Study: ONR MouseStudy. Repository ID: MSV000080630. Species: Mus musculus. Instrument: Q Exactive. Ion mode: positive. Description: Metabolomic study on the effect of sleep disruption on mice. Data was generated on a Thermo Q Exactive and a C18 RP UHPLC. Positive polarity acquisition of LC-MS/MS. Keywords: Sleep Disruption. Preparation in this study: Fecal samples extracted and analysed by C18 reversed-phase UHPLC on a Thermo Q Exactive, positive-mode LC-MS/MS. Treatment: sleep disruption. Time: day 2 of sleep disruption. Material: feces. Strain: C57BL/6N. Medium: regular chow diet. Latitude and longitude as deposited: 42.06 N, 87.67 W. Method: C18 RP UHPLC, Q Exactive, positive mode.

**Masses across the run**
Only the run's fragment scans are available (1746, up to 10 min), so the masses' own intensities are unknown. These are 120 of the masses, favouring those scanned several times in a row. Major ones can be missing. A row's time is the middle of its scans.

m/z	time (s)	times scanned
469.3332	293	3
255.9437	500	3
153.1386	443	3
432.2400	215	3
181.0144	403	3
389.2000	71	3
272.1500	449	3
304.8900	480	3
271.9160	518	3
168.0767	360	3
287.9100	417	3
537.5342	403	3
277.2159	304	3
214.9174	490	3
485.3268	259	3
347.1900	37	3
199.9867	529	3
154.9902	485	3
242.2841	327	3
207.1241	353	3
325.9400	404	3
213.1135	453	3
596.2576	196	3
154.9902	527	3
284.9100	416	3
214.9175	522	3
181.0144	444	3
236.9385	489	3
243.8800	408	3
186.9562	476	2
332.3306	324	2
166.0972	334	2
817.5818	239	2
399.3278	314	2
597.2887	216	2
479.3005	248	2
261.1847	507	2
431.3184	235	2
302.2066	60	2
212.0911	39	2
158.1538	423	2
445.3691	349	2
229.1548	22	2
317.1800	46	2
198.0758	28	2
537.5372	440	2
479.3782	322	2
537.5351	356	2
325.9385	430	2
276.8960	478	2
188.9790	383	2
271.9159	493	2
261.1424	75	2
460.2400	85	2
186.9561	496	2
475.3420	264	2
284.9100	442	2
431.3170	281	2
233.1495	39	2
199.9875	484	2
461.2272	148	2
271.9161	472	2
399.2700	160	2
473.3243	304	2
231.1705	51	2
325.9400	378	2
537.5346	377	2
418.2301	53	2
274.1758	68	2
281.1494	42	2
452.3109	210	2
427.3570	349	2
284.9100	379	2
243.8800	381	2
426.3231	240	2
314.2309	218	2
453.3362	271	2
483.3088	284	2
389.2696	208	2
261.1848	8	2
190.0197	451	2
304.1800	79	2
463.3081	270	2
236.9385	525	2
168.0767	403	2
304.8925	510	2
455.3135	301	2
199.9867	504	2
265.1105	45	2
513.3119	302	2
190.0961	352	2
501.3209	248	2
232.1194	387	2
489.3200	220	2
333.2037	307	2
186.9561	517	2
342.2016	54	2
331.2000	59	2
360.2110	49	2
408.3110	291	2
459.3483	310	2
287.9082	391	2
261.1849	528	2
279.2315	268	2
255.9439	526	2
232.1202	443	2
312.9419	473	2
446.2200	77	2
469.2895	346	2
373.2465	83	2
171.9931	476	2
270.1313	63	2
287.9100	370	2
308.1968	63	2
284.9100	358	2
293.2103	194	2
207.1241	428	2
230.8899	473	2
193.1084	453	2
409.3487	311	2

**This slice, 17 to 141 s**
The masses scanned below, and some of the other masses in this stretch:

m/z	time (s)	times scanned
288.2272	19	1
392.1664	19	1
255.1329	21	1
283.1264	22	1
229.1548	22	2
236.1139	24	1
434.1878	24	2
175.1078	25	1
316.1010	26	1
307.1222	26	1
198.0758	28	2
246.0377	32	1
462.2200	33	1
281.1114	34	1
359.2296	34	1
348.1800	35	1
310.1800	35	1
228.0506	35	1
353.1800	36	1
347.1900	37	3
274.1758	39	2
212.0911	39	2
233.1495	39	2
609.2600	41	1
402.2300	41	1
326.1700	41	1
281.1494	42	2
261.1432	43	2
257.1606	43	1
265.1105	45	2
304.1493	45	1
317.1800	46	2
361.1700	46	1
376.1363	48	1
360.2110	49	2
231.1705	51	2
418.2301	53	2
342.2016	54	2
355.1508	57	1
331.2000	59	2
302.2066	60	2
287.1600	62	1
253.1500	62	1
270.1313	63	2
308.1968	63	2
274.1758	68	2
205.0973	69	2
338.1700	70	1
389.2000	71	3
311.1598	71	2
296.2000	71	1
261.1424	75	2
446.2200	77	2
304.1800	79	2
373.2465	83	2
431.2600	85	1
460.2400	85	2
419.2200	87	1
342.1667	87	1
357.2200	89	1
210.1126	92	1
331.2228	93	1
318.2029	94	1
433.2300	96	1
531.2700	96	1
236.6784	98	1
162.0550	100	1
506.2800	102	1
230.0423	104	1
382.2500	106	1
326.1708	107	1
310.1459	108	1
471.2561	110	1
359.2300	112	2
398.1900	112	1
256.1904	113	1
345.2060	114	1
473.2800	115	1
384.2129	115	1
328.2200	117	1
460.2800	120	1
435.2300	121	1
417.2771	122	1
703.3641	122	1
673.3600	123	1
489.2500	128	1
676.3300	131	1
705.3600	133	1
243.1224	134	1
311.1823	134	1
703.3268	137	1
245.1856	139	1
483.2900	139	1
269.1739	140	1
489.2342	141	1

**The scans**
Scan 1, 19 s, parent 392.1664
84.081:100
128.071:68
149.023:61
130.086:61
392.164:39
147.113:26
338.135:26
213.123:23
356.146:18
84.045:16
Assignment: Ion C15H26N3O9+, likely [M+H]+ of C15H25N3O9; structure open. Confidence 0.96. Likely class: Carboxylic acids and derivatives.
Annotated peaks:
- 392.164 = precursor
- 356.146 = C15H22N3O7+ (2 H2O lost)
- 338.135 = C15H20N3O6+ (3 H2O lost)
- 213.123 = C10H17N2O3+
- 149.023 = C8H5O3+
- 147.113 = C6H15N2O2+
- 130.086 = C6H12NO2+
- 128.071 = C6H10NO2+
- 84.081 = C5H10N+
- 84.045 = C4H6NO+

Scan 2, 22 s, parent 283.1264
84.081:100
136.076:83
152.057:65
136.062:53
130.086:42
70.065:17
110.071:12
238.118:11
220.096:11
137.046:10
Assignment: Composition C11H20N2NaO5+; not identified further. Another ion of the same compound would help confirm this. Confidence 0.92.
Annotated peaks:
- 136.076 = C8H10NO+
- 130.086 = C6H12NO2+
- 84.081 = C5H10N+
- 70.065 = C4H8N+

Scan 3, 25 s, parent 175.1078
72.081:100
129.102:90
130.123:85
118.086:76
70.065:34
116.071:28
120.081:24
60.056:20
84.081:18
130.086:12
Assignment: Likely Gly-Val, CC(C)C(NC(=O)CN)C(=O)O or a close isomer (C7H14N2O3, [M+H]+). Confidence 0.84. Likely class: Carboxylic acids and derivatives.
Annotated peaks:
- 130.086 = C6H12NO2+ (CH3NO lost)
- 129.102 = C6H13N2O+ (CH2O2 lost)
- 118.086 = C5H12NO2+ (C2H3NO lost)
- 116.071 = C5H10NO2+ (C2H5NO lost)
- 84.081 = C5H10N+ (C2H5NO3 lost)
- 72.081 = C4H10N+
- 70.065 = C4H8N+

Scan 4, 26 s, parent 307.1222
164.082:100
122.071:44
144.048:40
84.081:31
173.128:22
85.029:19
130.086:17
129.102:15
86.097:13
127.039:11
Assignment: Ion C14H19N4O2S+, likely [M]+ of C14H19N4O2S; structure open. Confidence 0.91.
Annotated peaks:
- 164.082 = C8H10N3O+
- 144.048 = C6H10NOS+
- 130.086 = C6H12NO2+
- 129.102 = C6H13N2O+
- 122.071 = C6H8N3+
- 86.097 = C5H12N+
- 85.029 = C4H5O2+
- 84.081 = C5H10N+
Structure candidates for C14H19N4O2S [M]+, most likely first:
- 0.20 CC(=O)Nc1nc(C)ncc1C[n+]1csc(CCO)c1C (in silico)
- 0.07 CC(=O)OCCc1sc[n+](Cc2cnc(C)nc2N)c1C
- 0.73 something else

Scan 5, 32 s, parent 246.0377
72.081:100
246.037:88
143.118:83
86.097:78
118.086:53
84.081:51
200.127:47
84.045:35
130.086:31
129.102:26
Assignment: Composition C10H9NNaO5+; not identified further. Another ion of the same compound would help confirm this. Some main peaks are unassigned, so the spectrum may be mixed.

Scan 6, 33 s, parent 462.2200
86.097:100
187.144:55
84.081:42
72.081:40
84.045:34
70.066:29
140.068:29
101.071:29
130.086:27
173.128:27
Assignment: Tentative composition C18H32N5O9+. Confidence 0.72.
Annotated peaks:
- 187.144 = C9H19N2O2+
- 173.128 = C8H17N2O2+
- 140.068 = C5H8N4O+•
- 130.086 = C6H12NO2+
- 101.071 = C4H9N2O+
- 86.097 = C5H12N+
- 84.081 = C5H10N+
- 84.045 = C4H6NO+
- 72.081 = C4H10N+
- 70.066 = C4H8N+

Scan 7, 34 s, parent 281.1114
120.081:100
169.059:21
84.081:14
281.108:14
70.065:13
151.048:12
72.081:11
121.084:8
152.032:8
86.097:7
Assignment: [M+H]+ of C13H16N2O5; a weak lead is H-phe-asp-oh, NC(Cc1ccccc1)C(=O)NC(CC(=O)O)C(=O)O or something close to it. Confidence 0.68. Likely class: Carboxylic acids and derivatives.
Annotated peaks:
- 120.081 = C8H10N+
- 86.097 = C5H12N+
- 84.081 = C5H10N+
- 72.081 = C4H10N+
- 70.065 = C4H8N+

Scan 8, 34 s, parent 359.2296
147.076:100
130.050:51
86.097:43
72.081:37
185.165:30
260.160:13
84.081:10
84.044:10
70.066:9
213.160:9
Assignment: Ion C16H31N4O5+, likely [M+H]+ of C16H30N4O5; structure open. Confidence 0.99. Likely class: Polypeptides.
Annotated peaks:
- 260.160 = C11H22N3O4+ (C5H9NO lost)
- 213.160 = C11H21N2O2+
- 185.165 = C10H21N2O+
- 147.076 = C5H11N2O3+
- 130.050 = C5H8NO3+
- 86.097 = C5H12N+
- 84.081 = C5H10N+
- 84.044 = C4H6NO+
- 72.081 = C4H10N+
- 70.066 = C4H8N+
Structure candidates for C16H30N4O5 [M+H]+, most likely first:
- 0.21 Val-Leu-Gln, CC(C)CC(NC(=O)C(N)C(C)C)C(=O)NC(CCC(N)=O)C(=O)O
- 0.12 Val-Ile-Gln, CCC(C)C(NC(=O)C(N)C(C)C)C(=O)NC(CCC(N)=O)C(=O)O
- 0.67 something else

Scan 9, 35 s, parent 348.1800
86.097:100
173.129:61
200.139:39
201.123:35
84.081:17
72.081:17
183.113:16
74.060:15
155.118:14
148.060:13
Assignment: Low-mass fragments fit 155.118 C8H15N2O+, 86.097 C5H12N+, 84.081 C5H10N+, 74.060 C3H8NO+, 72.081 C4H10N+. Often a marker: 86.097 (leucine or isoleucine immonium), 84.081 (lysine or pipecolate immonium); isomers are possible.

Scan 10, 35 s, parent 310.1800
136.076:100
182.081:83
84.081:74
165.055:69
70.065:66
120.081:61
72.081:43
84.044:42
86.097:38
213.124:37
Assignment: Low-mass fragments fit 120.081 C8H10N+, 86.097 C5H12N+, 84.081 C5H10N+, 84.044 C4H6NO+, 72.081 C4H10N+, 70.065 C4H8N+. Often a marker: 120.081 (phenylalanine immonium), 86.097 (leucine or isoleucine immonium), 84.081 (lysine or pipecolate immonium); isomers are possible.

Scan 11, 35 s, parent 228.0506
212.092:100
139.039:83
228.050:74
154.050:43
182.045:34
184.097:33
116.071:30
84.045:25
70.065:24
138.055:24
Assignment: Ion C9H10NO6+, likely [M+H]+ of C9H9NO6; structure open. Confidence 0.77.
Annotated peaks:
- 228.050 = precursor
- 182.045 = C8H8NO4+ (CH2O2 lost)
- 154.050 = C7H8NO3+ (C2H2O3 lost)
- 139.039 = C7H7O3+ (C2H3NO3 lost)
- 138.055 = C7H8NO2+ (C2H2O4 lost)
- 84.045 = C4H6NO+

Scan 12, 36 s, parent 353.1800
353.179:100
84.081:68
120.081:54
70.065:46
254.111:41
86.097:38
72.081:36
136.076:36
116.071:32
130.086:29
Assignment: Tentative composition C14H26N4NaO5+. Another ion of the same compound would help confirm this. Confidence 0.57.
Annotated peaks:
- 353.179 = precursor
- 254.111 = C9H17N3NaO4+ (C5H9NO lost)
- 136.076 = C8H10NO+
- 130.086 = C6H12NO2+
- 120.081 = C8H10N+
- 116.071 = C5H10NO2+
- 86.097 = C5H12N+
- 84.081 = C5H10N+
- 72.081 = C4H10N+
- 70.065 = C4H8N+

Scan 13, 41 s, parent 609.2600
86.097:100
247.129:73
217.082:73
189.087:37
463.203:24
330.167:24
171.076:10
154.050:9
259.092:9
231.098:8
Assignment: Precursor loses C6H10O4 to 463.203. Low-mass fragments fit 171.076 C7H11N2O3+, 154.050 C7H8NO3+, 86.097 C5H12N+. Often a marker: 86.097 (leucine or isoleucine immonium); isomers are possible. Formula candidates: C36H37N2O7+, score 0.10.

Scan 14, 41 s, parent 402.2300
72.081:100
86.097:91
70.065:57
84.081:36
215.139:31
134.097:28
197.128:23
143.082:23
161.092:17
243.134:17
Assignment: Low-mass fragments fit 161.092 C6H13N2O3+, 134.097 C9H12N+, 86.097 C5H12N+, 84.081 C5H10N+, 72.081 C4H10N+, 70.065 C4H8N+. Often a marker: 86.097 (leucine or isoleucine immonium), 84.081 (lysine or pipecolate immonium), 70.065 (proline immonium); isomers are possible.

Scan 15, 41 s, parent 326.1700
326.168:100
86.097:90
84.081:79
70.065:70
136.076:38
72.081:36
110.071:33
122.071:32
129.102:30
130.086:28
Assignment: Low-mass fragments fit 136.076 C8H10NO+, 86.097 C5H12N+, 84.081 C5H10N+, 72.081 C4H10N+, 70.065 C4H8N+. Often a marker: 136.076 (tyrosine immonium), 86.097 (leucine or isoleucine immonium), 84.081 (lysine or pipecolate immonium); isomers are possible. Formula candidates: C15H24N3O5+, score 0.11.

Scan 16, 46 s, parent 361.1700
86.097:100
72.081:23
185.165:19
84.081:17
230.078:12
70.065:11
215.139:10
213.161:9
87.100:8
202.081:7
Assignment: Ion C14H25N4O7+, likely [M+H]+ of C14H24N4O7; structure open. Confidence 0.98.
Annotated peaks:
- 230.078 = C8H12N3O5+
- 215.139 = C10H19N2O3+
- 213.161 = C11H21N2O2+
- 202.081 = C7H12N3O4+
- 185.165 = C10H21N2O+
- 86.097 = C5H12N+
- 84.081 = C5H10N+
- 72.081 = C4H10N+
- 70.065 = C4H8N+
Structure candidates for C14H24N4O7 [M+H]+, most likely first:
- 0.10 Asn-Asp-Ile, CCC(C)C(NC(=O)C(CC(=O)O)NC(=O)C(N)CC(N)=O)C(=O)O
- 0.90 something else

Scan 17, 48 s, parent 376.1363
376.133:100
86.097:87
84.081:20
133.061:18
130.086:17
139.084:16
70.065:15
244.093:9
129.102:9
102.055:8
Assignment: Precursor loses C5H8O4 to 244.093. Low-mass fragments fit 102.055 C4H8NO2+, 86.097 C5H12N+, 84.081 C5H10N+, 70.065 C4H8N+. Often a marker: 86.097 (leucine or isoleucine immonium), 84.081 (lysine or pipecolate immonium), 70.065 (proline immonium); isomers are possible.

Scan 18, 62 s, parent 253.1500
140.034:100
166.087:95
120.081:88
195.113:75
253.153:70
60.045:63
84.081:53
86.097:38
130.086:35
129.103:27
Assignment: Low-mass fragments fit 120.081 C8H10N+, 86.097 C5H12N+, 84.081 C5H10N+, 60.045 C2H6NO+. Often a marker: 120.081 (phenylalanine immonium), 86.097 (leucine or isoleucine immonium), 84.081 (lysine or pipecolate immonium); isomers are possible.

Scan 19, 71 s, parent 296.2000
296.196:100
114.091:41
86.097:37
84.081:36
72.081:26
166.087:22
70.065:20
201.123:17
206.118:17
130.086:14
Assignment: Low-mass fragments fit 86.097 C5H12N+, 84.081 C5H10N+, 72.081 C4H10N+, 70.065 C4H8N+. Often a marker: 86.097 (leucine or isoleucine immonium), 84.081 (lysine or pipecolate immonium), 70.065 (proline immonium); isomers are possible. Formula candidates: C20H26NO+, score 0.24.

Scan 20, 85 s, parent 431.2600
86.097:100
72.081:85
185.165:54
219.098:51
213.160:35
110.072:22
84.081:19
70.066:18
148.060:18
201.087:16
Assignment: Low-mass fragments fit 86.097 C5H12N+, 84.081 C5H10N+, 72.081 C4H10N+, 70.066 C4H8N+. Often a marker: 86.097 (leucine or isoleucine immonium), 84.081 (lysine or pipecolate immonium), 70.066 (proline immonium); isomers are possible.

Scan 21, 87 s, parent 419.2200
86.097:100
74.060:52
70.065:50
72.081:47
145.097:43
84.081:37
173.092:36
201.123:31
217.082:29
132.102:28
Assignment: Low-mass fragments fit 173.092 C7H13N2O3+, 145.097 C6H13N2O2+, 86.097 C5H12N+, 84.081 C5H10N+, 74.060 C3H8NO+, 72.081 C4H10N+, 70.065 C4H8N+. Often a marker: 86.097 (leucine or isoleucine immonium), 84.081 (lysine or pipecolate immonium), 70.065 (proline immonium); isomers are possible. Formula candidates: C19H35N2O6S+, score 0.20.

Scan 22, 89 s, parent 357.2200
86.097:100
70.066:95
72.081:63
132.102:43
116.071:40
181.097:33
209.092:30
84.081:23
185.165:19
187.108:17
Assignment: Formula candidates: C18H33N2O3S+, score 0.56. Top candidate: [M+H]+ of C18H32N2O3S. If C18H33N2O3S+: assigned ions: 209.092 C10H13N2O3+, 187.108 C8H15N2O3+, 185.165 C10H21N2O+, 181.097 C9H13N2O2+, 132.102 C6H14NO2+, 116.071 C5H10NO2+, 86.097 C5H12N+, 84.081 C5H10N+, 72.081 C4H10N+, 70.066 C4H8N+.

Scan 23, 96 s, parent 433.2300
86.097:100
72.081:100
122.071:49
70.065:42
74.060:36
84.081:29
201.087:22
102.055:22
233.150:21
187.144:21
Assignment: Tentative composition C18H33N4O8+. Confidence 0.72.
Annotated peaks:
- 233.150 = C10H21N2O4+
- 201.087 = C8H13N2O4+
- 187.144 = C9H19N2O2+
- 122.071 = C6H8N3+
- 102.055 = C4H8NO2+
- 86.097 = C5H12N+
- 84.081 = C5H10N+
- 74.060 = C3H8NO+
- 72.081 = C4H10N+
- 70.065 = C4H8N+

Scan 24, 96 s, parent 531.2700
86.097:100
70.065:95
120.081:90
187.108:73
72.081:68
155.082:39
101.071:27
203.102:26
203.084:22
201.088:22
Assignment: Low-mass fragments fit 120.081 C8H10N+, 101.071 C4H9N2O+, 86.097 C5H12N+, 72.081 C4H10N+, 70.065 C4H8N+. Often a marker: 120.081 (phenylalanine immonium), 86.097 (leucine or isoleucine immonium), 70.065 (proline immonium); isomers are possible. Formula candidates: C28H39N2O8+, score 0.33.

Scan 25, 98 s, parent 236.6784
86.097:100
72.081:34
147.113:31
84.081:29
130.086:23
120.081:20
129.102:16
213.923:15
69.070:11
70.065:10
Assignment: Not annotated.

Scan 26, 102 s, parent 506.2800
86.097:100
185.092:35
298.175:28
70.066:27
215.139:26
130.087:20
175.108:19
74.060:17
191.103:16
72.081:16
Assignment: Tentative composition C21H40N5O9+. Confidence 0.65.
Annotated peaks:
- 298.175 = C14H24N3O4+
- 215.139 = C10H19N2O3+
- 191.103 = C7H15N2O4+
- 185.092 = C8H13N2O3+
- 175.108 = C7H15N2O3+
- 130.087 = C6H12NO2+
- 86.097 = C5H12N+
- 74.060 = C3H8NO+
- 72.081 = C4H10N+
- 70.066 = C4H8N+
Structure candidates for C21H39N5O9 [M+H]+, most likely first:
- 0.11 CC(C)CC(NC(=O)C(NC(=O)C(N)C(C)O)C(C)O)C(=O)NC(C(=O)NC(C)C(=O)O)C(C)O (in silico)
- 0.89 something else

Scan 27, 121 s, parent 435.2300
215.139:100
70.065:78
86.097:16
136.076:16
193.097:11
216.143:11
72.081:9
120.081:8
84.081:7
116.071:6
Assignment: Low-mass fragments fit 120.081 C8H10N+, 116.071 C5H10NO2+, 86.097 C5H12N+, 84.081 C5H10N+, 72.081 C4H10N+, 70.065 C4H8N+. Often a marker: 86.097 (leucine or isoleucine immonium), 70.065 (proline immonium); isomers are possible. Formula candidates: C23H35N2O4S+, score 0.11.

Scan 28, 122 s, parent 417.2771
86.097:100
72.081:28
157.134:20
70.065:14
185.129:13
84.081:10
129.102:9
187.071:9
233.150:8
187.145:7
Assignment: Low-mass fragments fit 86.097 C5H12N+, 84.081 C5H10N+, 72.081 C4H10N+, 70.065 C4H8N+. Often a marker: 86.097 (leucine or isoleucine immonium); isomers are possible. Formula candidates: C21H41N2O4S+, score 0.26.

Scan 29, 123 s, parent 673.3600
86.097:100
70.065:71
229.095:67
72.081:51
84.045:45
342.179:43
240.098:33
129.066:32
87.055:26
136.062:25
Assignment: Low-mass fragments fit 129.066 C5H9N2O2+, 87.055 C3H7N2O+, 86.097 C5H12N+, 84.045 C4H6NO+, 72.081 C4H10N+, 70.065 C4H8N+. Often a marker: 84.045 (glutamate or glutamine fragment), 70.065 (proline immonium); isomers are possible.

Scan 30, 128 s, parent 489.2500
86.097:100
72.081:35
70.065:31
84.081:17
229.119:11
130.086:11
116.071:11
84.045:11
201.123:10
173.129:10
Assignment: Low-mass fragments fit 116.071 C5H10NO2+, 86.097 C5H12N+, 84.081 C5H10N+, 84.045 C4H6NO+, 72.081 C4H10N+, 70.065 C4H8N+. Often a marker: 86.097 (leucine or isoleucine immonium), 84.081 (lysine or pipecolate immonium), 70.065 (proline immonium); isomers are possible.

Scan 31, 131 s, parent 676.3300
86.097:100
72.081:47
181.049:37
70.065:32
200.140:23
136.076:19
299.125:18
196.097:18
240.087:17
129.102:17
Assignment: Low-mass fragments fit 136.076 C8H10NO+, 86.097 C5H12N+, 72.081 C4H10N+, 70.065 C4H8N+. Often a marker: 136.076 (tyrosine immonium), 86.097 (leucine or isoleucine immonium), 70.065 (proline immonium); isomers are possible.

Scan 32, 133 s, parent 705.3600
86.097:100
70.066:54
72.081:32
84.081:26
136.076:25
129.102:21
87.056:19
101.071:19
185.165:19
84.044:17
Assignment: Low-mass fragments fit 129.102 C6H13N2O+, 101.071 C4H9N2O+, 87.056 C3H7N2O+, 86.097 C5H12N+, 84.081 C5H10N+, 84.044 C4H6NO+, 72.081 C4H10N+, 70.066 C4H8N+. Often a marker: 86.097 (leucine or isoleucine immonium), 84.081 (lysine or pipecolate immonium), 84.044 (glutamate or glutamine fragment); isomers are possible. Formula candidates: C36H53N2O12+, score 0.11.

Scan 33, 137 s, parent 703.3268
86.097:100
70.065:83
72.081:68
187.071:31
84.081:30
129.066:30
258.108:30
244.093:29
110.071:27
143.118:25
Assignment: Tentative composition C31H48N6NaO11+. Another ion of the same compound would help confirm this. Confidence 0.60.
Annotated peaks:
- 258.108 = C10H16N3O5+
- 244.093 = C9H14N3O5+
- 143.118 = C7H15N2O+
- 129.066 = C5H9N2O2+
- 110.071 = C5H8N3+
- 86.097 = C5H12N+
- 84.081 = C5H10N+
- 72.081 = C4H10N+
- 70.065 = C4H8N+

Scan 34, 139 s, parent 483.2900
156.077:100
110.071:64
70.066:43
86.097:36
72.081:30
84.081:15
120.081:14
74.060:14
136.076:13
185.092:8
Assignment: Low-mass fragments fit 136.076 C8H10NO+, 120.081 C8H10N+, 86.097 C5H12N+, 84.081 C5H10N+, 74.060 C3H8NO+, 72.081 C4H10N+, 70.066 C4H8N+. Often a marker: 86.097 (leucine or isoleucine immonium), 70.066 (proline immonium); isomers are possible.

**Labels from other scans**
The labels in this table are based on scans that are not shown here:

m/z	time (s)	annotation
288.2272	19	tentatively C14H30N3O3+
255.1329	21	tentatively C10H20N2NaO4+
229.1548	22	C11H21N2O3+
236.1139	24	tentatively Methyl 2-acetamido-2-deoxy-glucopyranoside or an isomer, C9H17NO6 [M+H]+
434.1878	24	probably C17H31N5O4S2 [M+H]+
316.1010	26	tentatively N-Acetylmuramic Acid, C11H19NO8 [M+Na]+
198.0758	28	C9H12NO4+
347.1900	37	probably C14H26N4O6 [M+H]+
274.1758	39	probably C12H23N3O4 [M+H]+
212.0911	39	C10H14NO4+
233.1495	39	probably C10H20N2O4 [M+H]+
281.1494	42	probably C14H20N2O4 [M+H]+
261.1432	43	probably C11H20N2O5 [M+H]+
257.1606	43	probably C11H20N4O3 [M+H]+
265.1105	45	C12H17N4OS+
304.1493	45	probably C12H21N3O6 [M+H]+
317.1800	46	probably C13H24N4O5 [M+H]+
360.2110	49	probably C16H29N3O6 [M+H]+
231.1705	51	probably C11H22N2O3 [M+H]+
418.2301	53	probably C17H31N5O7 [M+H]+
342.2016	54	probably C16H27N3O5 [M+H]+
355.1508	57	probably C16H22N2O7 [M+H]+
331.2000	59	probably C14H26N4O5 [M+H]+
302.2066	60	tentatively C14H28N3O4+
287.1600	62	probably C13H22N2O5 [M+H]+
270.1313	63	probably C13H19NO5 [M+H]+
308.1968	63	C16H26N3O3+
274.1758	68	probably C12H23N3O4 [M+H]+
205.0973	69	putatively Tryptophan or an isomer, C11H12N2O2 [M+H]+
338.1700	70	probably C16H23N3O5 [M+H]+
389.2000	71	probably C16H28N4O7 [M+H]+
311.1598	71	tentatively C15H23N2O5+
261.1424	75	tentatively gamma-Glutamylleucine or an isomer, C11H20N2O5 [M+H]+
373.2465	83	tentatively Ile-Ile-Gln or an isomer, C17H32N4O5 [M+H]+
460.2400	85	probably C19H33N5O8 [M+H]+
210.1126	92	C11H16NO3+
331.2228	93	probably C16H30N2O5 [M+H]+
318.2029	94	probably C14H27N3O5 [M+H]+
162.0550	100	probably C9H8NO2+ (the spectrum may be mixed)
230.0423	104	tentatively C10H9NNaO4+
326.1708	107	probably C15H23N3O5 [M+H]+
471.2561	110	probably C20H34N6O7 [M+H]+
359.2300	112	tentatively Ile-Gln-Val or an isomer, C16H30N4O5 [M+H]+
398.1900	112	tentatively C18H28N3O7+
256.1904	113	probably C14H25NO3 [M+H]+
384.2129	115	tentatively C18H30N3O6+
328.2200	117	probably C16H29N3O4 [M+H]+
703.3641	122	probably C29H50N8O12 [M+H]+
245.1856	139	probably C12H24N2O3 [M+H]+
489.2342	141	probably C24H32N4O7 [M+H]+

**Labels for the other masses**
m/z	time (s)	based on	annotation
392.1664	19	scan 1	probably C15H25N3O9 [M+H]+
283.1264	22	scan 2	probably C11H20N2NaO5+
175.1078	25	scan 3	likely Gly-Val or an isomer, C7H14N2O3 [M+H]+
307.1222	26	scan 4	probably C14H19N4O2S [M]+
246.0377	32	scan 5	probably C10H9NNaO5+ (the spectrum may be mixed)
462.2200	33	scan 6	tentatively C18H32N5O9+
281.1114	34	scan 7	tentatively H-phe-asp-oh or an isomer, C13H16N2O5 [M+H]+
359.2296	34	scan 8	probably C16H30N4O5 [M+H]+
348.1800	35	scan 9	unassigned
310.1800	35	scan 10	unassigned
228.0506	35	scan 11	probably C9H9NO6 [M+H]+
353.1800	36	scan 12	tentatively C14H26N4NaO5+
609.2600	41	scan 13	unassigned
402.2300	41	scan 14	unassigned
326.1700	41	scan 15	unassigned
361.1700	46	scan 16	probably C14H24N4O7 [M+H]+
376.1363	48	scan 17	unassigned
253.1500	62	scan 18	unassigned
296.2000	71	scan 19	unassigned
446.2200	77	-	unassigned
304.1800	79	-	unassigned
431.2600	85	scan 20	unassigned
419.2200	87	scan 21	unassigned
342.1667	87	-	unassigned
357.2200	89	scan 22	unassigned
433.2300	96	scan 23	tentatively C18H33N4O8+
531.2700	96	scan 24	unassigned
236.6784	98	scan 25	unassigned
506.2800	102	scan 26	tentatively C21H40N5O9+
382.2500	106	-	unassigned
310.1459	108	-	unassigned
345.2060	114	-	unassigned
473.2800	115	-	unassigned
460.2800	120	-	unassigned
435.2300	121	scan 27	unassigned
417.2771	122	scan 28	unassigned
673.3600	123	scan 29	unassigned
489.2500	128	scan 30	unassigned
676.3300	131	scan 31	unassigned
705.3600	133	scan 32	unassigned
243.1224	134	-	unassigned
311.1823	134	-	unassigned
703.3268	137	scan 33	tentatively C31H48N6NaO11+
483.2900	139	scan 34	unassigned
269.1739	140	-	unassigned